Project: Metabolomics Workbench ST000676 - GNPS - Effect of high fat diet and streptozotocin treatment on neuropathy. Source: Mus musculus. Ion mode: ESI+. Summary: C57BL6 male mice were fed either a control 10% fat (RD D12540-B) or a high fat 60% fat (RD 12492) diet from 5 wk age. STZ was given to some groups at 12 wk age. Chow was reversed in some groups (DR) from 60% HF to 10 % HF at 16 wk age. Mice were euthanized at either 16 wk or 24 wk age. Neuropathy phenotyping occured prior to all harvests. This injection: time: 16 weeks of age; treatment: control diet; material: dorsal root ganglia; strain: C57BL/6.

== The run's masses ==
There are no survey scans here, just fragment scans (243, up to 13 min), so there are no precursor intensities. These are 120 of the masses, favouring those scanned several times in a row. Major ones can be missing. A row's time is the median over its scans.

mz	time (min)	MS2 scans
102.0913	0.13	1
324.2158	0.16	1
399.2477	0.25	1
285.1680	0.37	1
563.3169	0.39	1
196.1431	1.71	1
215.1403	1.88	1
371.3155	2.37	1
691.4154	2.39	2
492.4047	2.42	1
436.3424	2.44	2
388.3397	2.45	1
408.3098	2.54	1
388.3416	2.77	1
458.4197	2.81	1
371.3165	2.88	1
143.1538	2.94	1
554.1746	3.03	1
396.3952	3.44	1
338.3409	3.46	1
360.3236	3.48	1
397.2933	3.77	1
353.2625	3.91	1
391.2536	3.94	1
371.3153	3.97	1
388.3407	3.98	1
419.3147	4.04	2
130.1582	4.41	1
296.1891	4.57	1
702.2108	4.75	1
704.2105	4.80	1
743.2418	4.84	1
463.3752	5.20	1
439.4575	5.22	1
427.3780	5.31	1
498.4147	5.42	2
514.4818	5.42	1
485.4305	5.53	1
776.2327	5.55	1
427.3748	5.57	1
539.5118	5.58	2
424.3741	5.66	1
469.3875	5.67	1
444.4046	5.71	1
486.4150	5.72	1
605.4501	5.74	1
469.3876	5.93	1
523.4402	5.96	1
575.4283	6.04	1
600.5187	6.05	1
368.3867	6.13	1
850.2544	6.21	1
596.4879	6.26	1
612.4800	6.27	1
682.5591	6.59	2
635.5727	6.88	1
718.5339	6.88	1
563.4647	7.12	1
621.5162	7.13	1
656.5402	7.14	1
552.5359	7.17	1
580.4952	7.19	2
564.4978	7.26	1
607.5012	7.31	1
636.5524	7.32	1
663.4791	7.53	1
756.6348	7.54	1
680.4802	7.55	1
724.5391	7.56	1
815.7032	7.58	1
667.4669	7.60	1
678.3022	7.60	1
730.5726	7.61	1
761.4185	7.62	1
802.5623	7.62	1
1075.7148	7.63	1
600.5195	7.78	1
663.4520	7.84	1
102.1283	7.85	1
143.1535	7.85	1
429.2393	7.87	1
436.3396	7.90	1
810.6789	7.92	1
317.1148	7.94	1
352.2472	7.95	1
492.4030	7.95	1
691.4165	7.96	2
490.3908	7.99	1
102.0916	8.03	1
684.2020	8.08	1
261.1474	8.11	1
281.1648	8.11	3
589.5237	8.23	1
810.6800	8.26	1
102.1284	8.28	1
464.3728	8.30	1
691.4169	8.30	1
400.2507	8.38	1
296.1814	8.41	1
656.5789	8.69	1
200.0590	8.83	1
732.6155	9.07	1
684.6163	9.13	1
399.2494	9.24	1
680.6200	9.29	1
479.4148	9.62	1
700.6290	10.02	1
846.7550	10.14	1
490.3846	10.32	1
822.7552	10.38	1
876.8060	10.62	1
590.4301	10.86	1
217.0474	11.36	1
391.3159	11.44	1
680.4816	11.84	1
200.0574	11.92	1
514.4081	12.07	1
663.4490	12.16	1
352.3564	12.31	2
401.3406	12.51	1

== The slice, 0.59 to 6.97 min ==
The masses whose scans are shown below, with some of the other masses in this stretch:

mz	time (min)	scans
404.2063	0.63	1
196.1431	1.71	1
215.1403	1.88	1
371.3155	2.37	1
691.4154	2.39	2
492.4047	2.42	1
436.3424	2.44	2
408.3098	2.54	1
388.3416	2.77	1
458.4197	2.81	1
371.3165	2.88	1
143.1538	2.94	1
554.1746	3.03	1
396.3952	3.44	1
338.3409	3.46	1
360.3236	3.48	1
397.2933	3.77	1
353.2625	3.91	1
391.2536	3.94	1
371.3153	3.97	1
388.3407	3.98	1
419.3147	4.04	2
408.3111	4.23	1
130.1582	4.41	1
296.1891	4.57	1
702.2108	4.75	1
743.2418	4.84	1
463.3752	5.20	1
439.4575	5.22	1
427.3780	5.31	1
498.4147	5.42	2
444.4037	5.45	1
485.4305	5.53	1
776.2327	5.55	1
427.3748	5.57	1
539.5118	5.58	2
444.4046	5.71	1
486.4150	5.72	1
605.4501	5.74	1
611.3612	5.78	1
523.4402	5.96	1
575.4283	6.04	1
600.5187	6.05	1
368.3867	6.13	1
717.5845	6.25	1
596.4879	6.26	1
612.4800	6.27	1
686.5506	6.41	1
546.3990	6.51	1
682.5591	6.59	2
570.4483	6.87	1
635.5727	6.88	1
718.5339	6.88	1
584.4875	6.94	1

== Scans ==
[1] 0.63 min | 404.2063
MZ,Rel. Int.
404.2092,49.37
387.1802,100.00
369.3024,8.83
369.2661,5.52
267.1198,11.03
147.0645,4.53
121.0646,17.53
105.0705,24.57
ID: C22H30NO6+; most likely C22H26O6 as [M+NH4]+. No structure assigned.
Peaks: 105.0705 C8H9+; 121.0646 C8H9O+; 147.0645 C6H11O4+; 267.1198 C14H19O5+; 387.1802 C22H27O6+; 404.2092 C22H30NO6+ (precursor)
Possible structures for C22H26O6 [M+NH4]+ (probability): Cc1ccc(C2OC3COC(c4ccc(C)cc4)OC3C(C(O)CO)O2)cc1: 35%; Cc1ccc(C2OCC(C3OC(c4ccc(C)cc4)OC3C(O)CO)O2)cc1: 5%; Cc1ccc(C2OCC(C(O)C(O)C3COC(c4ccc(C)cc4)O3)O2)cc1: 4%; CC1(c2ccccc2)OC2COC(C)(c3ccccc3)OC2C(C(O)CO)O1: 4%; none of these: 52%

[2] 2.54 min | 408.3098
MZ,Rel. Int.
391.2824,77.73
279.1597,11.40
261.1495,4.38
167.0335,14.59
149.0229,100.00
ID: C24H42NO4+; most likely C24H38O4 as [M+NH4]+. No structure assigned.
Peaks: 149.0229 C8H5O3+; 167.0335 C8H7O4+; 279.1597 C16H23O4+; 391.2824 C24H39O4+

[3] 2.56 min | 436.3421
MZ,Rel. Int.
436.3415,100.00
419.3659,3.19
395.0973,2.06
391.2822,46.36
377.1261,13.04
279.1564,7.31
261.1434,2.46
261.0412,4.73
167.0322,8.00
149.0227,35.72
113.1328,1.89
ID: C26H46NO4+; most likely C26H42O4 as [M+NH4]+. No structure assigned.
Peaks: 113.1328 C8H17+; 149.0227 C8H5O3+; 167.0322 C8H7O4+; 279.1564 C16H23O4+; 391.2822 C24H39O4+; 436.3415 C26H46NO4+ (precursor)

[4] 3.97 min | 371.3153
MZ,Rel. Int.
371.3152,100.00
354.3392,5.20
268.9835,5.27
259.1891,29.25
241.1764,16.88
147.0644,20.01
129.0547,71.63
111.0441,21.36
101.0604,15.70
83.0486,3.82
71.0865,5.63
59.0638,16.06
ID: Tentative: Di(2-ethylhexyl) adipate (C22H42O4, [M+H]+), CCCCC(CC)COC(=O)CCCCC(=O)OCC(CC)CCCC, or a close isomer. Compound class: Lipids and lipid-like molecules / Fatty Acyls.
Peaks: 71.0865 C5H11+; 83.0486 C5H7O+; 101.0604 C5H9O2+; 111.0441 C6H7O2+; 129.0547 C6H9O3+; 147.0644 C6H11O4+; 259.1891 C14H27O4+; 371.3152 C22H43O4+ (precursor)

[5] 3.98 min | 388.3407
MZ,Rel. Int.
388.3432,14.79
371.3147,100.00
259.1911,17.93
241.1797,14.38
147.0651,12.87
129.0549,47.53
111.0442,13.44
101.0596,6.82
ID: Appears at about the same time as scan 4, and the two masses fit one molecule, C22H42O4, as [M+H]+ there and [M+NH4]+ here. [M+NH4]+ of C22H42O4, probably Di(2-ethylhexyl) adipate, CCCCC(CC)COC(=O)CCCCC(=O)OCC(CC)CCCC. Class: Fatty Acyls.
Peaks: 101.0596 C5H9O2+; 111.0442 C6H7O2+; 129.0549 C6H9O3+; 147.0651 C6H11O4+; 259.1911 C14H27O4+ from *OC(=O)CCCCC(=O)OCC(CC)CCCC; 371.3147 C22H43O4+; 388.3432 C22H46NO4+ (precursor)
Possible structures for C22H42O4 [M+NH4]+ (probability): Di(2-ethylhexyl) adipate, CCCCC(CC)COC(=O)CCCCC(=O)OCC(CC)CCCC: 85%; Dioctyl adipate, CCCCCCCCOC(=O)CCCCC(=O)OCCCCCCCC: 7%; none of these: 8%

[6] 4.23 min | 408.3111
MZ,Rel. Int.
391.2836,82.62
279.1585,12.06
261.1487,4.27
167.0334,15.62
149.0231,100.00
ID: C24H42NO4+; most likely C24H38O4 as [M+NH4]+. No structure assigned. Class: Benzene and substituted derivatives.
Peaks: 149.0231 C8H5O3+; 167.0334 C8H7O4+; 279.1585 C16H23O4+; 391.2836 C24H39O4+

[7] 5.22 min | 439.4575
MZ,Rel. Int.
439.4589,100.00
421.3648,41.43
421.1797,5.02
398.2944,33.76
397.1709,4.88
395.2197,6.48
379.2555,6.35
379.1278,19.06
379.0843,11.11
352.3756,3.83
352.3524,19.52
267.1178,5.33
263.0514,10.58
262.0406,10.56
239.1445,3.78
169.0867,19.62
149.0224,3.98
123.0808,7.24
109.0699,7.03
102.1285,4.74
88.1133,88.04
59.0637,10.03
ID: Ion formula probably C28H59N2O+. This scan alone may not settle the call.

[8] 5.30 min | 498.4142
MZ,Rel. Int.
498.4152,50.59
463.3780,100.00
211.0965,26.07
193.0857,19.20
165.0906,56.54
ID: C29H56NO5+; most likely C29H52O5 as [M+NH4]+. No structure assigned.
Peaks: 165.0906 C10H13O2+; 193.0857 C11H13O3+; 211.0965 C11H15O4+; 463.3780 C29H51O4+; 498.4152 C29H56NO5+ (precursor)

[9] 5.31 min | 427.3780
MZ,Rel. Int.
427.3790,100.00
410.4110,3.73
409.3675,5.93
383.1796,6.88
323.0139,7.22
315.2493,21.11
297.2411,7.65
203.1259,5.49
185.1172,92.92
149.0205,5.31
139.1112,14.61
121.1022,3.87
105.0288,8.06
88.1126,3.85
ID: C26H51O4+; most likely C26H50O4 as [M+H]+. No structure assigned. Class: Fatty Acyls.
Peaks: 121.1022 C9H13+; 139.1112 C9H15O+; 185.1172 C10H17O3+; 203.1259 C10H19O4+; 297.2411 C18H33O3+; 315.2493 C18H35O4+; 409.3675 C26H49O3+; 427.3790 C26H51O4+ (precursor)

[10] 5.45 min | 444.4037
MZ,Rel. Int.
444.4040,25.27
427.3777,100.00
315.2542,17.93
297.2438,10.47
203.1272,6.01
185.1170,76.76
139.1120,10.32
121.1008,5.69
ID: C26H54NO4+; most likely C26H50O4 as [M+NH4]+. No structure assigned. Class: Fatty Acyls.
Peaks: 121.1008 C9H13+; 139.1120 C9H15O+; 185.1170 C10H17O3+; 203.1272 C10H19O4+; 315.2542 C18H35O4+; 427.3777 C26H51O4+; 444.4040 C26H54NO4+ (precursor)

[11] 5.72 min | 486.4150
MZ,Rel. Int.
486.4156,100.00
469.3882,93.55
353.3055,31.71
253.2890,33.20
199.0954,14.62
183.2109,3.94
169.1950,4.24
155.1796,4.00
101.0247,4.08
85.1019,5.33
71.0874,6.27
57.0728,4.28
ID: C28H56NO5+; most likely C28H52O5 as [M+NH4]+. No structure assigned.
Peaks: 71.0874 C5H11+; 85.1019 C6H13+; 101.0247 C4H5O3+; 155.1796 C11H23+; 169.1950 C12H25+; 183.2109 C13H27+; 199.0954 C10H15O4+; 253.2890 C18H37+; 353.3055 C22H41O3+; 469.3882 C28H53O5+; 486.4156 C28H56NO5+ (precursor)

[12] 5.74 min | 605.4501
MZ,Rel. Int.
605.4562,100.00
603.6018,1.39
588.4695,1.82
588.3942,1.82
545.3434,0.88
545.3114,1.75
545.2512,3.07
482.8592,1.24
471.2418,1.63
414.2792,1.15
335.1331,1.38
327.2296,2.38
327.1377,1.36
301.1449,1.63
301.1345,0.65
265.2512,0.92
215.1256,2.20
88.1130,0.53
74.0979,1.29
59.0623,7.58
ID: By mass alone: 88.1130 C5H14N+, 74.0979 C4H12N+.

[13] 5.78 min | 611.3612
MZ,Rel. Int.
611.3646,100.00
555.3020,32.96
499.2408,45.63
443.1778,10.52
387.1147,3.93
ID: Ion formula probably C40H52O3P+. Class: Benzene and substituted derivatives.
Peaks: 387.1147 C24H20O3P+; 443.1778 C28H28O3P+; 499.2408 C32H36O3P+; 555.3020 C36H44O3P+; 611.3646 C40H52O3P+ (precursor)
Possible structures for C40H51O3P [M+H]+ (probability): CC(C)(C)c1ccc(OP(Oc2ccc(-c3ccccc3)cc2)Oc2ccc(C(C)(C)C)cc2C(C)(C)C)c(C(C)(C)C)c1 (in silico): 10%; none of these: 90%

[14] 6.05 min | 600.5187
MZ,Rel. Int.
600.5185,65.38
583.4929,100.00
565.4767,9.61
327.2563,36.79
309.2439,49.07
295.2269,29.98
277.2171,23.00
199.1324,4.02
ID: Ion formula probably C35H70NO6+.
Peaks: 199.1324 C11H19O3+; 277.2171 C18H29O2+; 295.2269 C18H31O3+; 309.2439 C19H33O3+; 565.4767 C35H65O5+; 583.4929 C35H67O6+; 600.5185 C35H70NO6+ (precursor)

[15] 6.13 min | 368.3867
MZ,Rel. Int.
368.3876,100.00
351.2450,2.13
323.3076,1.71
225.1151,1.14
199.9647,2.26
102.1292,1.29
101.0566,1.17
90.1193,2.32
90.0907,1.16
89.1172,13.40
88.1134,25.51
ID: By mass alone: 102.1292 C6H16N+, 88.1134 C5H14N+.

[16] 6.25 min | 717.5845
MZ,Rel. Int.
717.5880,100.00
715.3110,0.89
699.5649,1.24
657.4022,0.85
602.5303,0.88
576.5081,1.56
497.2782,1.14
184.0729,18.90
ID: C40H82N2O6P+; most likely C40H81N2O6P as [M+H]+. No structure assigned. Class: Sphingolipids.
Peaks: 184.0729 C5H15NO4P+; 576.5081 C33H71NO4P+; 717.5880 C40H82N2O6P+ (precursor)

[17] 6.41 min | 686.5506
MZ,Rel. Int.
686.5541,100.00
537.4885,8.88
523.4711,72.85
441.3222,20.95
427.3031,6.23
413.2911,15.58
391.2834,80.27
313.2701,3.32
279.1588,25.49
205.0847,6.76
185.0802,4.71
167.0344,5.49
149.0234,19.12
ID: Candidate ion formulas, none certain: C39H77NO6P+, score 0.32; C38H76N3O5S+, score 0.11.

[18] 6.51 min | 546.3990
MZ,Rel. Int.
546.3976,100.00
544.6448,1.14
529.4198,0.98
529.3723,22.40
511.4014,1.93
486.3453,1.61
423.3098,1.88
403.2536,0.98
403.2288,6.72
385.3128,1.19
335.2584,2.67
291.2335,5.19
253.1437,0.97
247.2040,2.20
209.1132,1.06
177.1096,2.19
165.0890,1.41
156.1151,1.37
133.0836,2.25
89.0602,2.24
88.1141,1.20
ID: C29H56NO8+; most likely C29H52O8 as [M+NH4]+. No structure assigned.
Peaks: 165.0890 C10H13O2+; 247.2040 C17H27O+; 253.1437 C14H21O4+; 291.2335 C19H31O2+; 385.3128 C26H41O2+; 403.2288 C20H35O8+; 486.3453 C26H48NO7+; 529.3723 C29H53O8+; 546.3976 C29H56NO8+ (precursor)
Possible structures for C29H52O8 [M+NH4]+ (probability): CCCCCCC(C)(C)c1ccc(OCCOCCOCCOCCOCCOCCOCCO)cc1: 31%; CCCCCCCCCc1ccc(OCCOCCOCCOCCOCCOCCOCCO)cc1: 15%; CCC(C)CCC(CC)c1ccc(OCCOCCOCCOCCOCCOCCOCCO)cc1: 5%; CC(C)CCCCCCc1ccc(OCCOCCOCCOCCOCCOCCOCCO)cc1: 4%; none of these: 45%

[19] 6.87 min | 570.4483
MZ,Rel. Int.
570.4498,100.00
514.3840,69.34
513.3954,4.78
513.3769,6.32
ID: Candidate ion formulas, none certain: C36H60NO4+, score 0.14. Precursor loses C4H8 to 514.3840.

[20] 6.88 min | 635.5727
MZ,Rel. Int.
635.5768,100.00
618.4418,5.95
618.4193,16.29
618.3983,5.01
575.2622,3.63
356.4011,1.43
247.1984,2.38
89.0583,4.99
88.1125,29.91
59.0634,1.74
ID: By mass alone: 89.0583 C4H9O2+, 88.1125 C5H14N+. Possible markers: 89.0583 (polyethylene glycol unit).

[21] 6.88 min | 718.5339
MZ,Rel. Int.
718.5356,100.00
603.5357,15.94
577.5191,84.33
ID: Lipid: PE 34:1 (C39H76NO8P, [M+H]+).
Peaks: 577.5191 C37H69O4+; 718.5356 C39H77NO8P+ (precursor)

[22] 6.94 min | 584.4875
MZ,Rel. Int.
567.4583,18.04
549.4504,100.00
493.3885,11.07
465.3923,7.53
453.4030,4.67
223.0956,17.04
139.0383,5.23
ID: Precursor loses NH3 to 567.4583, H2O + NH3 to 549.4504.

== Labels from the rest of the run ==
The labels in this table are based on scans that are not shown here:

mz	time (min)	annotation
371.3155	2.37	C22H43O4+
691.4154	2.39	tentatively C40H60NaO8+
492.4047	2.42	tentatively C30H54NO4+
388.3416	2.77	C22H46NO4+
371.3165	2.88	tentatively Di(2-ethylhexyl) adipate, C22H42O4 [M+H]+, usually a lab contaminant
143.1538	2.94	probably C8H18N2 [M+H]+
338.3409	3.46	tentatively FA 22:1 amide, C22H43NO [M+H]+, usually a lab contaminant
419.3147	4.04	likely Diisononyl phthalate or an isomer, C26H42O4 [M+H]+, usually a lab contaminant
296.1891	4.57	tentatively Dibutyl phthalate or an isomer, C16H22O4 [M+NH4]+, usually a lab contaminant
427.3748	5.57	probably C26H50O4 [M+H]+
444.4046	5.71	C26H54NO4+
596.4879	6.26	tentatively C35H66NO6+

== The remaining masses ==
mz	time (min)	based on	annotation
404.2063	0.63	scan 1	probably C22H26O6 [M+NH4]+
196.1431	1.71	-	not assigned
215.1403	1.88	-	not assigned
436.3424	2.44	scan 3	probably C26H42O4 [M+NH4]+
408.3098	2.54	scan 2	probably C24H38O4 [M+NH4]+
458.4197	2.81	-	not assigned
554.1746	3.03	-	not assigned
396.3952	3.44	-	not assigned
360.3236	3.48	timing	probably [M+Na]+ of the molecule that gives 338.3409 (tentatively FA 22:1 amide), usually a lab contaminant
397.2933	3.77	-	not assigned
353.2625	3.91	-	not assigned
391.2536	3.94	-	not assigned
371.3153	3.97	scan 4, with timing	probably [M+H]+ of the molecule that gives 388.3407 (likely Di(2-ethylhexyl) adipate), usually a lab contaminant
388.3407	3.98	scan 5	likely Di(2-ethylhexyl) adipate, C22H42O4 [M+NH4]+, usually a lab contaminant
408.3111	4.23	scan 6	probably C24H38O4 [M+NH4]+
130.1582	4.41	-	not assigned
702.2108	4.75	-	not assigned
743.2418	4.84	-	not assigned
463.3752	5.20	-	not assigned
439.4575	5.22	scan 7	tentatively C28H59N2O+
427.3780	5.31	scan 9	probably C26H50O4 [M+H]+
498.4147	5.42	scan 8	probably C29H52O5 [M+NH4]+
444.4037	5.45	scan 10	probably C26H50O4 [M+NH4]+
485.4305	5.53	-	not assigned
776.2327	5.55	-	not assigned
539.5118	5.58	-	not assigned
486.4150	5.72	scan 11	probably C28H52O5 [M+NH4]+
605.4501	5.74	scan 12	not assigned
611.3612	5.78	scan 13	tentatively C40H52O3P+
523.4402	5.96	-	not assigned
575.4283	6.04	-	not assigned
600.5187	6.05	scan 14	tentatively C35H70NO6+
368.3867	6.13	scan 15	not assigned
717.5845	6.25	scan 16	probably C40H81N2O6P [M+H]+
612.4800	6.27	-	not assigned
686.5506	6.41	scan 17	not assigned
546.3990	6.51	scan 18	probably C29H52O8 [M+NH4]+
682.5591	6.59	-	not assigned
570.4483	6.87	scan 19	not assigned
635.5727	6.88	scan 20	not assigned
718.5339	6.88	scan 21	PE 34:1, C39H76NO8P [M+H]+
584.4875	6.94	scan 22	not assigned

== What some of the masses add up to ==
- At 3.46 min, 2 masses probably come from one molecule, tentatively FA 22:1 amide (C22H43NO), usually a lab contaminant: 338.3409 [M+H]+ and 360.3236 [M+Na]+.
- At 3.98 min, 2 masses probably come from one molecule, likely Di(2-ethylhexyl) adipate (C22H42O4), usually a lab contaminant: 388.3407 [M+NH4]+ and 371.3153 [M+H]+.